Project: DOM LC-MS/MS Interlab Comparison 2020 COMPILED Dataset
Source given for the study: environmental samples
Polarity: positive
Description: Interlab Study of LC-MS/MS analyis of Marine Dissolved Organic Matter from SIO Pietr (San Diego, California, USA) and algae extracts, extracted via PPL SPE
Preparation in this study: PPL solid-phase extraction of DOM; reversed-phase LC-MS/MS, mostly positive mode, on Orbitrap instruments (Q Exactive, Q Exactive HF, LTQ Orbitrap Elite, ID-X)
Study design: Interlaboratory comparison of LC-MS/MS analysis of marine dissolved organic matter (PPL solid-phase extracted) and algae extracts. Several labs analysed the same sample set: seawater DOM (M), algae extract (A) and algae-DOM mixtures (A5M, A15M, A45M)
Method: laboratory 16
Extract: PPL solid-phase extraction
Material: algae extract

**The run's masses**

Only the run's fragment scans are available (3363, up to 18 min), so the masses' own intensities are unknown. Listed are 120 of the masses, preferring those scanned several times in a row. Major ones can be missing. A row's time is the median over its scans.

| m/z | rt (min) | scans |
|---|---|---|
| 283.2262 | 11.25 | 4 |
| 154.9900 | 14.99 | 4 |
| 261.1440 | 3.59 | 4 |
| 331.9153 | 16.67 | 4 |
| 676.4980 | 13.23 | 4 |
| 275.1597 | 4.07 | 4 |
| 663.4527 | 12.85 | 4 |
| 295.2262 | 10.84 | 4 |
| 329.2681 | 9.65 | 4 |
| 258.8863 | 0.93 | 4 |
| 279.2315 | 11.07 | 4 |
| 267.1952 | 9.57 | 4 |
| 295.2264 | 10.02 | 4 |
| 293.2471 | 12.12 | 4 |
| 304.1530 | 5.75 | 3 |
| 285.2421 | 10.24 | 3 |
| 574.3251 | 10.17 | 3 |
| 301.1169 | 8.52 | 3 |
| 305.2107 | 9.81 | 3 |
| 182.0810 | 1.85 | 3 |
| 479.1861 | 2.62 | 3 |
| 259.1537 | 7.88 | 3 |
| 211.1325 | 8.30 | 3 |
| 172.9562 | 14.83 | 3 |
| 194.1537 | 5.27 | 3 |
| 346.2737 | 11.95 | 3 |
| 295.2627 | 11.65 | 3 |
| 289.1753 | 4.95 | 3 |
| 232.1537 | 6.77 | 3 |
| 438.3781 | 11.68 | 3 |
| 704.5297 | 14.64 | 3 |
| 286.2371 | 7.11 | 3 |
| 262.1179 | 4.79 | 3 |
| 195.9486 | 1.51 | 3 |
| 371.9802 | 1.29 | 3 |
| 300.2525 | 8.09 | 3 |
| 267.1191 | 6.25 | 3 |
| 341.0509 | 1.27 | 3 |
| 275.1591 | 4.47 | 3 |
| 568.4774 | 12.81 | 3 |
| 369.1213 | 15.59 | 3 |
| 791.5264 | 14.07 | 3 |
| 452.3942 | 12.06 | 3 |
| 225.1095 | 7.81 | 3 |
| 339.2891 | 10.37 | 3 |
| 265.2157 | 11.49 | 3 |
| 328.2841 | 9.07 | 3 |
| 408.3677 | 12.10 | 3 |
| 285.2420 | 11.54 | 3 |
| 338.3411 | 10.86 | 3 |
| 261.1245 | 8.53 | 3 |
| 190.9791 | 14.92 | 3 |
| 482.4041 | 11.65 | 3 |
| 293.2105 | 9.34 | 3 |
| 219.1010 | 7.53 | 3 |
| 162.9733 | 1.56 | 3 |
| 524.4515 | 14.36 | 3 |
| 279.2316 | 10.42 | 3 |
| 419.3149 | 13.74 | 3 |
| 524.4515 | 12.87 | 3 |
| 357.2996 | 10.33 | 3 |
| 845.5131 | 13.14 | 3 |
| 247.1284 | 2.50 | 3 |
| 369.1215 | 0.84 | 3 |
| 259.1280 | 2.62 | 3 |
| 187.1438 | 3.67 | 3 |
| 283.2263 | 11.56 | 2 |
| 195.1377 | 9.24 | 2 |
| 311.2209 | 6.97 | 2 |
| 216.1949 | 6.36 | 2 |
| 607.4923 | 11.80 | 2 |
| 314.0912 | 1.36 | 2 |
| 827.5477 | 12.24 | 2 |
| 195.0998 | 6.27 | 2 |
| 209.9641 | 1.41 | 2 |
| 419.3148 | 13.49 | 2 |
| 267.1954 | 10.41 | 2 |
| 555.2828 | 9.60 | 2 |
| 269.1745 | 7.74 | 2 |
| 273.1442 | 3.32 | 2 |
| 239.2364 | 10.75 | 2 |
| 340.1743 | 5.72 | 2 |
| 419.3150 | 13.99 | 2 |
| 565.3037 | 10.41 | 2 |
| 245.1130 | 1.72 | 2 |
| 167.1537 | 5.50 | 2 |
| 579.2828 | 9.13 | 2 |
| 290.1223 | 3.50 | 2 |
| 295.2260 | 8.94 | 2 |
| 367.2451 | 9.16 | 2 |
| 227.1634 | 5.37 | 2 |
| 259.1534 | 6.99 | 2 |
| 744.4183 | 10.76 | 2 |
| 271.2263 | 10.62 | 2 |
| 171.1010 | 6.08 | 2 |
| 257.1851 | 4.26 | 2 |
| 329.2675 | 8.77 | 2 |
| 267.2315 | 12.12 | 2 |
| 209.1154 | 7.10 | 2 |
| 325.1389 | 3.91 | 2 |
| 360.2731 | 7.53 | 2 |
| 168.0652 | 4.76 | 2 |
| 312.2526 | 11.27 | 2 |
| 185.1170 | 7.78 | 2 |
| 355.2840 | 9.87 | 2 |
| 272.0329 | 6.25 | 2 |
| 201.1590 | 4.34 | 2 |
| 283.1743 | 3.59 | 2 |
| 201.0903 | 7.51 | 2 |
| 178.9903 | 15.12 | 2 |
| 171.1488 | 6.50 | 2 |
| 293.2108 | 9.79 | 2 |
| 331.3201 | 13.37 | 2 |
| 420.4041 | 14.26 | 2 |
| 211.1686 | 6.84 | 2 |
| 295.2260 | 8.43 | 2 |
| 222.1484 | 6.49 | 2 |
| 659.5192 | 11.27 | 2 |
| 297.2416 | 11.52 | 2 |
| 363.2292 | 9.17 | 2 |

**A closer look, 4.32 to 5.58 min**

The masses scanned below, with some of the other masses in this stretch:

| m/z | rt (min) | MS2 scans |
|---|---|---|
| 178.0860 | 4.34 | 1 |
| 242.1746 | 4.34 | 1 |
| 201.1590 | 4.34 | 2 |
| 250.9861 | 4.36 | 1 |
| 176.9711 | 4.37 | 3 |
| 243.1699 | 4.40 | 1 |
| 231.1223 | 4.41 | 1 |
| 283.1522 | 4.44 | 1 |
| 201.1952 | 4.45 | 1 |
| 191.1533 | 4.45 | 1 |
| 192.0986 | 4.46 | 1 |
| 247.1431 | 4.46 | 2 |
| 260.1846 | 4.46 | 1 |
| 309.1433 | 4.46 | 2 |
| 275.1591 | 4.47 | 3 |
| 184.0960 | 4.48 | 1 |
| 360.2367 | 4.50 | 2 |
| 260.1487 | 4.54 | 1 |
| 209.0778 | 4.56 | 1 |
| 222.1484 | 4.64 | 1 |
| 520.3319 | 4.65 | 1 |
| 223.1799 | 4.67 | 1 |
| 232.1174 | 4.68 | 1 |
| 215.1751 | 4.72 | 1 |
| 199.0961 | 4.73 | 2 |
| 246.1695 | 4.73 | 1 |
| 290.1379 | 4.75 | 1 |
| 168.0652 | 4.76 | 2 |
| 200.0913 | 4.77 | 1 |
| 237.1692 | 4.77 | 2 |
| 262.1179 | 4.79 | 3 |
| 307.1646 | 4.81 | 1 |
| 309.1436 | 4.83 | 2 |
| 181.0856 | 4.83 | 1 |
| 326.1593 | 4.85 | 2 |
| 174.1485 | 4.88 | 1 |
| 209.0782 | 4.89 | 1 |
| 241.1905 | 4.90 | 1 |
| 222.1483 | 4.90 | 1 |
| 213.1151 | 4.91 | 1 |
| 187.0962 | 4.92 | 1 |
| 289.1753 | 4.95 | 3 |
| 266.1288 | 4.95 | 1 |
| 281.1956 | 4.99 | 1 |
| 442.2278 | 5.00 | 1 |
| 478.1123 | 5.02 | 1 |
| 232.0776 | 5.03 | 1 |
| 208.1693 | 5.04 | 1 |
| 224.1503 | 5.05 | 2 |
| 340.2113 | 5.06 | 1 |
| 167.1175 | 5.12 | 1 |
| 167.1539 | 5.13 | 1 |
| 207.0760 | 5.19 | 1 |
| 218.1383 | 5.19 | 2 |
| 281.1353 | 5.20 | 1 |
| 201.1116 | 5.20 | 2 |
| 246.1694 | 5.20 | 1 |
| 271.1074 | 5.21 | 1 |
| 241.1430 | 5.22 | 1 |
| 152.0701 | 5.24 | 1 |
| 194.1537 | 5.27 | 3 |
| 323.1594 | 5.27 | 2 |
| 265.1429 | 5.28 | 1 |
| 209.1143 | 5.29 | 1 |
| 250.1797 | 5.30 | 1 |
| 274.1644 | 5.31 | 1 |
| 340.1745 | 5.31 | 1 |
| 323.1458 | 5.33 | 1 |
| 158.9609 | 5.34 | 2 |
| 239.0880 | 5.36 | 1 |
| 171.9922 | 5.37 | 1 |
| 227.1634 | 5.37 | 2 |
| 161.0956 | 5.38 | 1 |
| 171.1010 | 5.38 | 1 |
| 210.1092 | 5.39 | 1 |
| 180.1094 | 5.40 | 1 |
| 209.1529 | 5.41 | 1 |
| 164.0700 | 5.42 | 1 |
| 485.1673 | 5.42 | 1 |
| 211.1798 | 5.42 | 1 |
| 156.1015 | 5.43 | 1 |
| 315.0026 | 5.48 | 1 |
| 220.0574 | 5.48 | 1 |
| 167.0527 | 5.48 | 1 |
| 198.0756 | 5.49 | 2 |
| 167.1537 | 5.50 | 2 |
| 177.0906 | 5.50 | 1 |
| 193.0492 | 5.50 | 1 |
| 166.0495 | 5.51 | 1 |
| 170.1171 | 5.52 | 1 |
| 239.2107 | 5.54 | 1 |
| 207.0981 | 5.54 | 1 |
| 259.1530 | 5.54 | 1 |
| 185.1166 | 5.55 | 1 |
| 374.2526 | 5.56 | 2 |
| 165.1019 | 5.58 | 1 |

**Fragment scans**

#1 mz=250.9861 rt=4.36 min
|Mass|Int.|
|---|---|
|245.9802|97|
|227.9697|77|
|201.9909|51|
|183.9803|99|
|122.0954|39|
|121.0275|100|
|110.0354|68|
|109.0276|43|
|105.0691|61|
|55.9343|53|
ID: Reads as inorganic or metal-containing ion. Estimated probability 0.80.

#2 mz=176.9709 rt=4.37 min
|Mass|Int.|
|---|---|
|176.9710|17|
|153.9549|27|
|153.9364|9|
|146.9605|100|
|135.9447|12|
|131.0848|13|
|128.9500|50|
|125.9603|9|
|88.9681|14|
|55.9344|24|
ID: Reads as inorganic or metal-containing ion. Estimated probability 0.80.

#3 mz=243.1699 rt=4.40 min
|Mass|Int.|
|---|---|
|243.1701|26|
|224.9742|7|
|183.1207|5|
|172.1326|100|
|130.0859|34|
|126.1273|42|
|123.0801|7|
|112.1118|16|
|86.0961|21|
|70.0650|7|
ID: C12H23N2O3+; most likely C12H22N2O3 as [M+H]+. No structure assigned. Estimated probability 0.86. Likely class: Carboxylic acids and derivatives.
Fragment ions:
- 243.1701: C12H23N2O3+ precursor
- 172.1326: C9H18NO2+
- 130.0859: C6H12NO2+
- 126.1273: C8H16N+
- 123.0801: C8H11O+
- 112.1118: C7H14N+
- 86.0961: C5H12N+
- 70.0650: C4H8N+

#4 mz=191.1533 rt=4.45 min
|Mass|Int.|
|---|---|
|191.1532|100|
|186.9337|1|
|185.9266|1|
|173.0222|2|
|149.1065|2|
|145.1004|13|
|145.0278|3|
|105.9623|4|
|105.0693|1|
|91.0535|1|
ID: Losses from the precursor: C3H6 to 149.1065. By mass alone: 149.1065 C9H13N2+, 145.1004 C11H13+, 105.0693 C8H9+, 91.0535 C7H7+. Candidate ion formulas, none certain: C12H19N2+, score 0.09. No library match.

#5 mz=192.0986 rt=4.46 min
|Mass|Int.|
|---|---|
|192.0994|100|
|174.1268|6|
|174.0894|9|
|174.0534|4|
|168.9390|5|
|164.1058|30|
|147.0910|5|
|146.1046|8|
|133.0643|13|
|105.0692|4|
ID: Ion formula probably C9H15NNaO2+. This ion alone may not settle the call.

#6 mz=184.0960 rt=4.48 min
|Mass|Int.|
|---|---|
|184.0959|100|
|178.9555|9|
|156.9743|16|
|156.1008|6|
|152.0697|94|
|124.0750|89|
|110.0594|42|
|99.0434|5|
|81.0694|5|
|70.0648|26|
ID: C9H14NO3+; most likely C9H13NO3 as [M+H]+. No structure assigned. Estimated probability 0.79.
Fragment ions:
- 184.0959: C9H14NO3+ precursor
- 156.1008: C8H14NO2+
- 152.0697: C8H10NO2+
- 124.0750: C7H10NO+
- 110.0594: C6H8NO+
- 99.0434: C5H7O2+
- 81.0694: C6H9+
- 70.0648: C4H8N+

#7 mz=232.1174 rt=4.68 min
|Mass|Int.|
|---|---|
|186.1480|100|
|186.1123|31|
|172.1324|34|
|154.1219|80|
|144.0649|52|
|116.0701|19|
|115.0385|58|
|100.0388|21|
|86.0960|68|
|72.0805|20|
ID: C10H18NO5+; most likely C10H17NO5 as [M+H]+. No structure assigned. Estimated probability 0.99. Likely class: Carboxylic acids and derivatives.
Fragment ions:
- 186.1123: C9H16NO3+
- 154.1219: C9H16NO+
- 144.0649: C6H10NO3+
- 116.0701: C5H10NO2+
- 115.0385: C5H7O3+
- 100.0388: C4H6NO2+
- 86.0960: C5H12N+
- 72.0805: C4H10N+
Ranked candidates for C10H17NO5 [M+H]+:
- N-succinyl-leucine, CC(C)CC(NC(=O)CCC(=O)O)C(=O)O (7%)
- 2-[(4-methoxy-4-oxobutanoyl)amino]-3-methylbutanoic acid, COC(=O)CCC(=O)NC(C(=O)O)C(C)C (6%)
- CC(C)C(NC(=O)CCCC(=O)O)C(=O)O (4%)
- other (83%)

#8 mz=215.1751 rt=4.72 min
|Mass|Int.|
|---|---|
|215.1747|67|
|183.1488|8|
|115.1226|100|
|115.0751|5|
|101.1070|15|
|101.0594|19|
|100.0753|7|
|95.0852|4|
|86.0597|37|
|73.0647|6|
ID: C11H23N2O2+; most likely C11H22N2O2 as [M+H]+. No structure assigned. Estimated probability 0.88.
Fragment ions:
- 215.1747: C11H23N2O2+ precursor
- 183.1488: C10H19N2O+
- 115.1226: C6H15N2+
- 115.0751: C6H11O2+
- 101.1070: C5H13N2+
- 101.0594: C5H9O2+
- 100.0753: C5H10NO+
- 95.0852: C7H11+
- 86.0597: C4H8NO+
- 73.0647: C4H9O+

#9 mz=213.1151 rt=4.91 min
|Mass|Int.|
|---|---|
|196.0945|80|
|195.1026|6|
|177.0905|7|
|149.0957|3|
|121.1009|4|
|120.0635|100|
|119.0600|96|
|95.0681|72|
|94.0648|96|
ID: By mass alone: 119.0600 C7H7N2+, 94.0648 C6H8N+. No formula scored well. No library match.

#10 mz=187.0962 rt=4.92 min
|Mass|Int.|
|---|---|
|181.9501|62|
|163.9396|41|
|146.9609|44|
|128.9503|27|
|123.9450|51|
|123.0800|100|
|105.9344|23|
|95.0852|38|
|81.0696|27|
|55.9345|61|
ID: C9H15O4+; most likely C9H14O4 as [M+H]+. No structure assigned. Some main peaks are unassigned, so the spectrum may be mixed.

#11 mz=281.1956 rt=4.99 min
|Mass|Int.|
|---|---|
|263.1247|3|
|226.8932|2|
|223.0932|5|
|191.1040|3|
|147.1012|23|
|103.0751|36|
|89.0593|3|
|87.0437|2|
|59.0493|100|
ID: C13H29O6+; most likely C13H28O6 as [M+H]+. No structure assigned. Estimated probability 0.99. Likely class: Organooxygen compounds.
Fragment ions:
- 147.1012: C7H15O3+
- 103.0751: C5H11O2+
- 59.0493: C3H7O+
Ranked candidates for C13H28O6 [M+H]+:
- COCCOCCOCCOCC(C)OCCOC (in silico) (6%)
- COCCOCCOCCOCC(C)OCC(C)O (in silico) (6%)
- other (88%)

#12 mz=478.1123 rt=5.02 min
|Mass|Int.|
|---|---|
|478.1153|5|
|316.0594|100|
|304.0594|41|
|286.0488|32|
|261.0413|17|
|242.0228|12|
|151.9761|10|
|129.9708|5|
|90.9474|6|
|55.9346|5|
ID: Reads as iron adduct ion (FeC18H30O11+). Estimated probability 0.72.

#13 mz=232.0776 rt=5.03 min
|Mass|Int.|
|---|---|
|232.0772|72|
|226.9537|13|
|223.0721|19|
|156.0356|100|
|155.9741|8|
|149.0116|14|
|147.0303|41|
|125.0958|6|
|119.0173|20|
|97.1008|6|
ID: No formula scored well. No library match.

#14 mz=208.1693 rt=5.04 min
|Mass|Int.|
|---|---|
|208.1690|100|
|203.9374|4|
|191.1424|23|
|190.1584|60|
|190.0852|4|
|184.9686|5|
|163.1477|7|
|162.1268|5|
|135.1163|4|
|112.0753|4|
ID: Ion formula probably C13H22NO+. Estimated probability 0.78.
Fragment ions:
- 208.1690: C13H22NO+ precursor
- 191.1424: C13H19O+
- 190.1584: C13H20N+
- 163.1477: C12H19+
- 162.1268: C11H16N+
- 135.1163: C10H15+
- 112.0753: C6H10NO+

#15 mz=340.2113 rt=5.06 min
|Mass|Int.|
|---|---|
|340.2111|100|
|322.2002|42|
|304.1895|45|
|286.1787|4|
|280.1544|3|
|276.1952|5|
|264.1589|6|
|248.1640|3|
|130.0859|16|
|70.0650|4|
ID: Composition C18H30NO5+; not identified further. Estimated probability 1.00.
Fragment ions:
- 340.2111: C18H30NO5+ precursor
- 322.2002: C18H28NO4+
- 304.1895: C18H26NO3+
- 286.1787: C18H24NO2+
- 280.1544: C15H22NO4+
- 276.1952: C17H26NO2+
- 264.1589: C15H22NO3+
- 248.1640: C15H22NO2+
- 130.0859: C6H12NO2+
- 70.0650: C4H8N+

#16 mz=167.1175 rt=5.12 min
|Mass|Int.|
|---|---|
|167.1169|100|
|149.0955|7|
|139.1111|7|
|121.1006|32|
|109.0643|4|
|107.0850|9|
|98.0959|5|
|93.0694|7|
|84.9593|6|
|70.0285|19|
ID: C9H15N2O+; most likely C9H14N2O as [M+H]+. No structure assigned. Estimated probability 0.94.
Fragment ions:
- 167.1169: C9H15N2O+ precursor
- 109.0643: C7H9O+
- 107.0850: C8H11+
- 98.0959: C6H12N+
- 93.0694: C7H9+
- 70.0285: C3H4NO+
Ranked candidates for C9H14N2O [M+H]+:
- 2-pentyl-1H-pyrimidin-6-one, CCCCCc1nccc(=O)[nH]1 (15%)
- 2-(3-methylbutyl)-1H-pyrimidin-6-one, CC(C)CCc1nccc(=O)[nH]1 (5%)
- other (80%)

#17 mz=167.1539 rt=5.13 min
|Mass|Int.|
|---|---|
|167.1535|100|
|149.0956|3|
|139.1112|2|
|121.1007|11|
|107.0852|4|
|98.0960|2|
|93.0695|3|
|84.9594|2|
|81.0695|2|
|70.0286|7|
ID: Composition C10H19N2+; not identified further. Estimated probability 0.94.
Fragment ions:
- 167.1535: C10H19N2+ precursor
- 121.1007: C9H13+
- 107.0852: C8H11+
- 98.0960: C6H12N+
- 93.0695: C7H9+
- 81.0695: C6H9+

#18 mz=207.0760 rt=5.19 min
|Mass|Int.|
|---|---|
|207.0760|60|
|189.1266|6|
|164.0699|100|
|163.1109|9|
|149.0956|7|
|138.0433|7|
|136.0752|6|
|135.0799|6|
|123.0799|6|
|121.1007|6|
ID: Ion formula probably C10H11N2O3+. Possibly formed in the source. Estimated probability 0.81.
Fragment ions:
- 207.0760: C10H11N2O3+ precursor
- 164.0699: C9H10NO2+
- 136.0752: C8H10NO+
- 135.0799: C9H11O+
- 123.0799: C8H11O+

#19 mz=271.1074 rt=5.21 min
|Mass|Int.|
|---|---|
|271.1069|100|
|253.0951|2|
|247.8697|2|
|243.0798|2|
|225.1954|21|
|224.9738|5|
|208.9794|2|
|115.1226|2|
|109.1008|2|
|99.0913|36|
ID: Ion formula probably C15H15N2O3+.

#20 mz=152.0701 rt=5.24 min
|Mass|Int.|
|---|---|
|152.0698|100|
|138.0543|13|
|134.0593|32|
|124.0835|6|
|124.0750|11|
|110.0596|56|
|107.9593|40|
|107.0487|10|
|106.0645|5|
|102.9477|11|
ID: C8H10NO2+; most likely C8H9NO2 as [M+H]+. No structure assigned. Estimated probability 0.75.
Fragment ions:
- 152.0698: C8H10NO2+ precursor
- 138.0543: C7H8NO2+
- 134.0593: C8H8NO+
- 124.0750: C7H10NO+
- 110.0596: C6H8NO+
- 107.0487: C7H7O+
- 106.0645: C7H8N+
Ranked candidates for C8H9NO2 [M+H]+:
- Acetaminophen, CC(=O)Nc1ccc(O)cc1 (7%)
- 7-oxa-8-azatricyclo[4.3.1.01,6]dec-8-en-5-one, O=C1CCCC23C=NOC12C3 (4%)
- other (89%)

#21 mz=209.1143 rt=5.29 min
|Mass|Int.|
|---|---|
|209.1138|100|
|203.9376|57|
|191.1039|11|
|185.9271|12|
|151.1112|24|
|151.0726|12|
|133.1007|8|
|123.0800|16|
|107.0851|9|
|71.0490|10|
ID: Ion formula probably C10H18NaO3+. The call may need more than this one scan. Estimated probability 0.72.
Fragment ions:
- 209.1138: C10H18NaO3+ precursor
- 191.1039: C10H16NaO2+
- 151.1112: C10H15O+
- 151.0726: C7H12NaO2+
- 133.1007: C10H13+
- 123.0800: C8H11O+
- 107.0851: C8H11+
- 71.0490: C4H7O+

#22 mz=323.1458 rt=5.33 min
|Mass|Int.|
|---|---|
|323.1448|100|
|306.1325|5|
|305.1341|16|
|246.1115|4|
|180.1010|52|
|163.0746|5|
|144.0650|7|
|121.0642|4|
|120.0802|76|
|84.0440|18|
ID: Losses from the precursor: H2O to 305.1341. By mass alone: 144.0650 C6H10NO3+, 121.0642 C8H9O+, 120.0802 C8H10N+, 84.0440 C4H6NO+. No formula scored well. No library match.

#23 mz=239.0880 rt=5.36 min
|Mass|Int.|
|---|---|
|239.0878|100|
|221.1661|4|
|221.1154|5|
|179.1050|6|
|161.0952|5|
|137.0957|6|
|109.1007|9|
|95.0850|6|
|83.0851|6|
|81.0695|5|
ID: Composition C10H16NaO5+; not identified further. This ion alone may not settle the call. Estimated probability 0.93.
Fragment ions:
- 239.0878: C10H16NaO5+ precursor
- 137.0957: C9H13O+
- 109.1007: C8H13+
- 95.0850: C7H11+
- 83.0851: C6H11+
- 81.0695: C6H9+

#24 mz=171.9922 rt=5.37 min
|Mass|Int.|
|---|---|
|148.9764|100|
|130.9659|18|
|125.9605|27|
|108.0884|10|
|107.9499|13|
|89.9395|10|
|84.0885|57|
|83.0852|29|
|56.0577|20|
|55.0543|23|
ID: Reads as inorganic or metal-containing ion. A better scan would help confirm this. Estimated probability 0.78.

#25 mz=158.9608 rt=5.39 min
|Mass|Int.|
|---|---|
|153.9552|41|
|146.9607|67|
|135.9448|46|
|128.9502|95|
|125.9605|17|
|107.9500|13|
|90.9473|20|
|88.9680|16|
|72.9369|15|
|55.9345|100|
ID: Reads as inorganic or metal-containing ion. Estimated probability 0.80.

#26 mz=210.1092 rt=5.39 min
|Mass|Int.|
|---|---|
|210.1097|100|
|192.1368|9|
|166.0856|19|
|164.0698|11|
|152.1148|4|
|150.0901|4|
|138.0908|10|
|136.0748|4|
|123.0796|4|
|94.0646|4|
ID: By mass alone: 138.0908 C8H12NO+. No formula scored well. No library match.

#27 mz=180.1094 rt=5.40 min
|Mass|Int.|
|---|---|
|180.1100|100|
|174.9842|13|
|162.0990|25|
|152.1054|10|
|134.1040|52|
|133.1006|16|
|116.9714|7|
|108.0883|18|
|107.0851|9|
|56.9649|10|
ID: Composition C11H15O2+; not identified further. What was isolated is the M+1 isotope of that ion.

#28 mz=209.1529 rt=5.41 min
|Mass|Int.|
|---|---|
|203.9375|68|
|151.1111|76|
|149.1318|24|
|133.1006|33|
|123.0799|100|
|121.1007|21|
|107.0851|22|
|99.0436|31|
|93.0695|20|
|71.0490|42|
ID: C13H21O2+; most likely C13H20O2 as [M+H]+. No structure assigned. Estimated probability 0.79.
Fragment ions:
- 151.1111: C10H15O+
- 149.1318: C11H17+
- 133.1006: C10H13+
- 123.0799: C8H11O+
- 121.1007: C9H13+
- 107.0851: C8H11+
- 99.0436: C5H7O2+
- 93.0695: C7H9+
- 71.0490: C4H7O+
Ranked candidates for C13H20O2 [M+H]+:
- CC(=O)C=CC12OC1(C)CCCC2(C)C (17%)
- 3,5,5-trimethyl-4-(3-oxobutyl)cyclohex-2-en-1-one, CC(=O)CCC1C(C)=CC(=O)CC1(C)C (9%)
- other (74%)

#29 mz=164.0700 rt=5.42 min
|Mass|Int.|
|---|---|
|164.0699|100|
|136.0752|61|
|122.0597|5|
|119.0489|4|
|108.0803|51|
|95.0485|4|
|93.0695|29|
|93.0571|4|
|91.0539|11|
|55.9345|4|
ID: Composition C9H10NO2+; not identified further. A better scan would help confirm this. Estimated probability 0.94.
Fragment ions:
- 164.0699: C9H10NO2+ precursor
- 136.0752: C8H10NO+
- 122.0597: C7H8NO+
- 119.0489: C8H7O+
- 108.0803: C7H10N+
- 95.0485: C6H7O+
- 93.0695: C7H9+
- 91.0539: C7H7+

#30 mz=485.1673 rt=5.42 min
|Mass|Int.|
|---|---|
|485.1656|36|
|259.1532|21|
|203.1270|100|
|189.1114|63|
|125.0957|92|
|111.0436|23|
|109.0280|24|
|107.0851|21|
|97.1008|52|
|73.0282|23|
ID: By mass alone: 125.0957 C8H13O+, 111.0436 C6H7O2+, 109.0280 C6H5O2+, 107.0851 C8H11+, 97.1008 C7H13+, 73.0282 C3H5O2+. Candidate ion formulas, none certain: C19H33O12S+, score 0.13. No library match.

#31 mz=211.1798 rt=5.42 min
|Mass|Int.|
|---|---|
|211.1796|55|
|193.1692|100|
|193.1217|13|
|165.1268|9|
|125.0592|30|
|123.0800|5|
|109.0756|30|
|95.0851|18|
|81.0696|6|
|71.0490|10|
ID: C12H23N2O+; most likely C12H22N2O as [M+H]+. No structure assigned. Estimated probability 0.79.
Fragment ions:
- 211.1796: C12H23N2O+ precursor
- 193.1692: C12H21N2+
- 165.1268: C11H17O+
- 123.0800: C8H11O+
- 109.0756: C6H9N2+
- 95.0851: C7H11+
- 81.0696: C6H9+
- 71.0490: C4H7O+

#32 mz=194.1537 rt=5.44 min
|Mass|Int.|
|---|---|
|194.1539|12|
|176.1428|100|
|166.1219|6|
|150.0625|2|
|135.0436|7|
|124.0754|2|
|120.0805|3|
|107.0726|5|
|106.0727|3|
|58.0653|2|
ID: C12H20NO+; most likely C12H19NO as [M+H]+. No structure assigned. Estimated probability 0.98.
Fragment ions:
- 194.1539: C12H20NO+ precursor
- 176.1428: C12H18N+
- 166.1219: C10H16NO+
Ranked candidates for C12H19NO [M+H]+:
- Etafedrine, CCN(C)C(C)C(O)c1ccccc1 (21%)
- 2-(methylamino)-1-(4-propan-2-ylphenyl)ethanol, CNCC(O)c1ccc(C(C)C)cc1 (6%)
- 2-(butylamino)-1-phenylethanol, CCCCNCC(O)c1ccccc1 (3%)
- other (70%)

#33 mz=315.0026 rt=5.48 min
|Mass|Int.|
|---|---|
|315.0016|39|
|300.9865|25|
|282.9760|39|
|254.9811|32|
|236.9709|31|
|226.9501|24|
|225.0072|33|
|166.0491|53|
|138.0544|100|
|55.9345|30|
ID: Losses from the precursor: CH4O to 282.9760, C2H4O2 to 254.9811. No formula scored well. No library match.

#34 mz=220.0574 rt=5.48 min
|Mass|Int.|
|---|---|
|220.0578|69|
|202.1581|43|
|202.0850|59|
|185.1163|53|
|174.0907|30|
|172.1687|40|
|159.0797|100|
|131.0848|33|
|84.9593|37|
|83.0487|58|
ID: Composition C9H11NNaO4+; not identified further. This ion alone may not settle the call.

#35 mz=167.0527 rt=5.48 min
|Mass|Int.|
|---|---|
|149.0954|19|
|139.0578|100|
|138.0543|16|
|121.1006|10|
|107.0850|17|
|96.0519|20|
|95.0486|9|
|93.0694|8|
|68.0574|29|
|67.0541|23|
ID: Composition C8H8NO3+; not identified further. What was isolated is the M+1 isotope of that ion.

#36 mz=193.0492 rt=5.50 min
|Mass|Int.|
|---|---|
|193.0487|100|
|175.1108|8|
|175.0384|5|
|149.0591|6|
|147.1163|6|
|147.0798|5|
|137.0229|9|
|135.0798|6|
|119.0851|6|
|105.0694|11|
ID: C10H9O4+; most likely C10H8O4 as [M+H]+. No structure assigned.

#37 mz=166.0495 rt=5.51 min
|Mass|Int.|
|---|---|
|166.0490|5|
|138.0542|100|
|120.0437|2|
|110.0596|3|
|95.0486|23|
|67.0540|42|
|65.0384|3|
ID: Composition C8H8NO3+; not identified further. Estimated probability 0.99.
Fragment ions:
- 166.0490: C8H8NO3+ precursor
- 138.0542: C7H8NO2+
- 95.0486: C6H7O+
- 67.0540: C5H7+

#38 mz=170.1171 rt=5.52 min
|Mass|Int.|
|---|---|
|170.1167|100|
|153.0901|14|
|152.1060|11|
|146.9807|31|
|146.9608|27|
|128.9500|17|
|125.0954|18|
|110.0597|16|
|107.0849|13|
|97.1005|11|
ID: Composition C9H16NO2+; not identified further. Estimated probability 0.99.
Fragment ions:
- 170.1167: C9H16NO2+ precursor
- 153.0901: C9H13O2+
- 152.1060: C9H14NO+
- 125.0954: C8H13O+
- 110.0597: C6H8NO+
- 107.0849: C8H11+
- 97.1005: C7H13+

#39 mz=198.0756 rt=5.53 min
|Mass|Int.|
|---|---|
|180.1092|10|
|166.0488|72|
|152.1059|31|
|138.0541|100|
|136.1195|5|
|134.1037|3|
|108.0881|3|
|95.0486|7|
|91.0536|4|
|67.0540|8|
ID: C9H12NO4+; most likely C9H11NO4 as [M+H]+. No structure assigned. Estimated probability 0.87.
Fragment ions:
- 166.0488: C8H8NO3+
- 138.0541: C7H8NO2+
- 95.0486: C6H7O+
- 67.0540: C5H7+

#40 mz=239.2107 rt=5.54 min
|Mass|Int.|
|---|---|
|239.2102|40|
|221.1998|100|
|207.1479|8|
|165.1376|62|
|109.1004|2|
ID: C14H27N2O+; most likely C14H26N2O as [M+H]+. No structure assigned. Estimated probability 0.86.
Fragment ions:
- 239.2102: C14H27N2O+ precursor
- 221.1998: C14H25N2+
- 165.1376: C10H17N2+

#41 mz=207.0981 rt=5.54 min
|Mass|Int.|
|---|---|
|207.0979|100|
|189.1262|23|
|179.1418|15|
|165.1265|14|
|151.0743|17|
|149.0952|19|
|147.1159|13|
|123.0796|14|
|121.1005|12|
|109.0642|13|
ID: Ion formula probably C10H16NaO3+. Estimated probability 0.77.
Fragment ions:
- 207.0979: C10H16NaO3+ precursor
- 151.0743: C9H11O2+
- 149.0952: C10H13O+
- 123.0796: C8H11O+
- 121.1005: C9H13+
- 109.0642: C7H9O+

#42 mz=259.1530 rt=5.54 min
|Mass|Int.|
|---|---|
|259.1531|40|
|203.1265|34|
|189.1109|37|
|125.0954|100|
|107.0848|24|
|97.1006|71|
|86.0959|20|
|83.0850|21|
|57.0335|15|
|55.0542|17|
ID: Losses from the precursor: C6H10O5 to 97.1006. By mass alone: 107.0848 C8H11+, 97.1006 C7H13+, 86.0959 C5H12N+, 83.0850 C6H11+, 57.0335 C3H5O+, 55.0542 C4H7+. No formula scored well. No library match.

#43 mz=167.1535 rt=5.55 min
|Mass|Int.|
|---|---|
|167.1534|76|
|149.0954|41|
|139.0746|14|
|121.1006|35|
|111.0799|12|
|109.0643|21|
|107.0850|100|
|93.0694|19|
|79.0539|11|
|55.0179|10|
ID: Ion formula probably C10H19N2+. A better scan would help confirm this. Estimated probability 0.84.
Fragment ions:
- 167.1534: C10H19N2+ precursor
- 121.1006: C9H13+
- 107.0850: C8H11+
- 93.0694: C7H9+
- 79.0539: C6H7+

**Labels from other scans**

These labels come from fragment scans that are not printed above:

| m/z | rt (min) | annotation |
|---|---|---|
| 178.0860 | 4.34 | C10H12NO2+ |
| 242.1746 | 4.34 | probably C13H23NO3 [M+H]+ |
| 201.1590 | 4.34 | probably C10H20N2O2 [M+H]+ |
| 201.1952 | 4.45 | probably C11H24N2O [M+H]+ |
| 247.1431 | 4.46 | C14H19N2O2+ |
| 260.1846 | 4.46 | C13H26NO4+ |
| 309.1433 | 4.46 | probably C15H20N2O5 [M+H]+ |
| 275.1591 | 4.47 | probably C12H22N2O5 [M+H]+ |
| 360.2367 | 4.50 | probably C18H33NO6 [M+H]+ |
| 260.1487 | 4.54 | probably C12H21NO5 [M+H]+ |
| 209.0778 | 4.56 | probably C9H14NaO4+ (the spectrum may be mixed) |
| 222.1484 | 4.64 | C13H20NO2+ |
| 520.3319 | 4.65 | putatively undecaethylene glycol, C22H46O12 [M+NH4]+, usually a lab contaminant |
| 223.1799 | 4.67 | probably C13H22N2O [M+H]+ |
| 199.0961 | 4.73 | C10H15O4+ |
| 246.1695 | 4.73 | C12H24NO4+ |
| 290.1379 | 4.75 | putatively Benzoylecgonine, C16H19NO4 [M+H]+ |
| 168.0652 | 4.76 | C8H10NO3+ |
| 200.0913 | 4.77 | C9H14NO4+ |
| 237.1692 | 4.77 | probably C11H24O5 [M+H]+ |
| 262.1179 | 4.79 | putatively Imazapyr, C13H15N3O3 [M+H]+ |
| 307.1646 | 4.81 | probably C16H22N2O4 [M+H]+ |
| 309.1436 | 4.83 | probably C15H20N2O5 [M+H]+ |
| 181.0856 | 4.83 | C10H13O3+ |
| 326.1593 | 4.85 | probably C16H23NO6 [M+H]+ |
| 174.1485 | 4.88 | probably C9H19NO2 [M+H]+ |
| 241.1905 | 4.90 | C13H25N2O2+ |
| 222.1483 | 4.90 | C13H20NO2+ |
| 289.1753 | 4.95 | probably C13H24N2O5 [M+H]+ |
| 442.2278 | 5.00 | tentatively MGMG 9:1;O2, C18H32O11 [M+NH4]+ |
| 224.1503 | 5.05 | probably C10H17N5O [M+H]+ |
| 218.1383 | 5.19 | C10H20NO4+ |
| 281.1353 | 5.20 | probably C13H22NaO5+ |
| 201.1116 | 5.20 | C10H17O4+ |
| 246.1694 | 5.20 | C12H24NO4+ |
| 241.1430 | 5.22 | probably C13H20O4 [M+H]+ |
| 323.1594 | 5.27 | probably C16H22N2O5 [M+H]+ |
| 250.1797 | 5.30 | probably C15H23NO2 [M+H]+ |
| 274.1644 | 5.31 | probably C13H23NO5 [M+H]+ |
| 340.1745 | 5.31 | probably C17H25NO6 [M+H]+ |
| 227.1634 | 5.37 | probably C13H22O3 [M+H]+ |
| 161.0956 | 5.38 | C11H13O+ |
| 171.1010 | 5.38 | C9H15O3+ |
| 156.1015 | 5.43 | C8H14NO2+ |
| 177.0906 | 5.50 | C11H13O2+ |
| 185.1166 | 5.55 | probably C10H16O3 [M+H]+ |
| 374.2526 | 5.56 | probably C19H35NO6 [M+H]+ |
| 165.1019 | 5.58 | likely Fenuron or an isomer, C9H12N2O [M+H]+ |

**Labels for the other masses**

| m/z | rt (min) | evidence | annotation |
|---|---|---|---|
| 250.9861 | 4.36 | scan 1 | probably an inorganic or metal-containing ion |
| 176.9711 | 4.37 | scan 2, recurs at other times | probably an inorganic or metal-containing ion (perhaps background, or a peak's tail) |
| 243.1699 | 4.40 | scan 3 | probably C12H22N2O3 [M+H]+ |
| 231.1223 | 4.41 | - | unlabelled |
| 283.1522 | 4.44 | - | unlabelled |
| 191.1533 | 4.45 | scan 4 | unlabelled |
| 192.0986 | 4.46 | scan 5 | tentatively C9H15NNaO2+ |
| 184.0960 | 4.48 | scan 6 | probably C9H13NO3 [M+H]+ |
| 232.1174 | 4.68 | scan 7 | probably C10H17NO5 [M+H]+ |
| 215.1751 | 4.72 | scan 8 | probably C11H22N2O2 [M+H]+ |
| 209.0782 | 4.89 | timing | probably [M+Na]+ of the molecule that gives 187.0962 (C9H14O4) |
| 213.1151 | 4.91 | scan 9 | unlabelled |
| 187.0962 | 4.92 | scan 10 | probably C9H14O4 [M+H]+ (the spectrum may be mixed) |
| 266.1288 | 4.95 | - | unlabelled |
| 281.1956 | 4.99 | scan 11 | probably C13H28O6 [M+H]+ |
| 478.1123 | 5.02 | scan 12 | probably an iron adduct ion |
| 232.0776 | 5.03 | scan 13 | unlabelled |
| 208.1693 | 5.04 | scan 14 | tentatively C13H22NO+ |
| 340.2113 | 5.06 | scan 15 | C18H30NO5+ |
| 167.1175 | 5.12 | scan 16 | probably C9H14N2O [M+H]+ |
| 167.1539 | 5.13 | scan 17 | C10H19N2+ |
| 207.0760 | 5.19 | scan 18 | tentatively C10H11N2O3+ |
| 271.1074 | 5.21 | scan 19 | tentatively C15H15N2O3+ |
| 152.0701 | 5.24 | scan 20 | probably C8H9NO2 [M+H]+ |
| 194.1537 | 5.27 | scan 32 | probably C12H19NO [M+H]+ |
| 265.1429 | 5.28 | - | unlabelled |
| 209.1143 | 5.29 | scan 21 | tentatively C10H18NaO3+ |
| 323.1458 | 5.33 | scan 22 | unlabelled |
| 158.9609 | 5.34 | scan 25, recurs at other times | probably an inorganic or metal-containing ion (perhaps background, or a peak's tail) |
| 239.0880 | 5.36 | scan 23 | probably C10H16NaO5+ |
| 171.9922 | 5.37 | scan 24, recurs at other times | probably an inorganic or metal-containing ion (perhaps background, or a peak's tail) |
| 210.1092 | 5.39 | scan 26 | unlabelled |
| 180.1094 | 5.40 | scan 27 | perhaps an isotope peak of C11H15O2+ |
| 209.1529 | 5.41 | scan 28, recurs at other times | probably C13H20O2 [M+H]+ (perhaps background, or a peak's tail) |
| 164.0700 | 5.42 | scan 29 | probably C9H10NO2+ |
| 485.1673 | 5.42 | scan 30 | unlabelled |
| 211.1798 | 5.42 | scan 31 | probably C12H22N2O [M+H]+ |
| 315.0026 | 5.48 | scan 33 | unlabelled |
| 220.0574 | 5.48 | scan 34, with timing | probably [M+Na]+ of the molecule that gives 198.0756 (C9H11NO4) |
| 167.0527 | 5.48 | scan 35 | perhaps an isotope peak of C8H8NO3+ |
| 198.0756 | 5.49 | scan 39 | probably C9H11NO4 [M+H]+ |
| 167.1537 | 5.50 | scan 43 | tentatively C10H19N2+ |
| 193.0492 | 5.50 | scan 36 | probably C10H8O4 [M+H]+ |
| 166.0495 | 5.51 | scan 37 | C8H8NO3+ |
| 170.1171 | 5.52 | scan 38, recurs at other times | C9H16NO2+ (perhaps background, or a peak's tail) |
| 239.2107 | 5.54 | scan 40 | probably C14H26N2O [M+H]+ |
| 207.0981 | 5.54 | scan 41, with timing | probably [M+Na]+ of the molecule that gives 185.1166 (C10H16O3) |
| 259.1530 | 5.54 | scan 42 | unlabelled |

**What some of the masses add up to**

- At 4.92 min, 2 masses probably come from one molecule, C9H14O4: 187.0962 [M+H]+ and 209.0782 [M+Na]+.
- At 5.49 min, 2 masses probably come from one molecule, C9H11NO4: 198.0756 [M+H]+ and 220.0574 [M+Na]+.
- At 5.55 min, 2 masses probably come from one molecule, C10H16O3: 185.1166 [M+H]+ and 207.0981 [M+Na]+.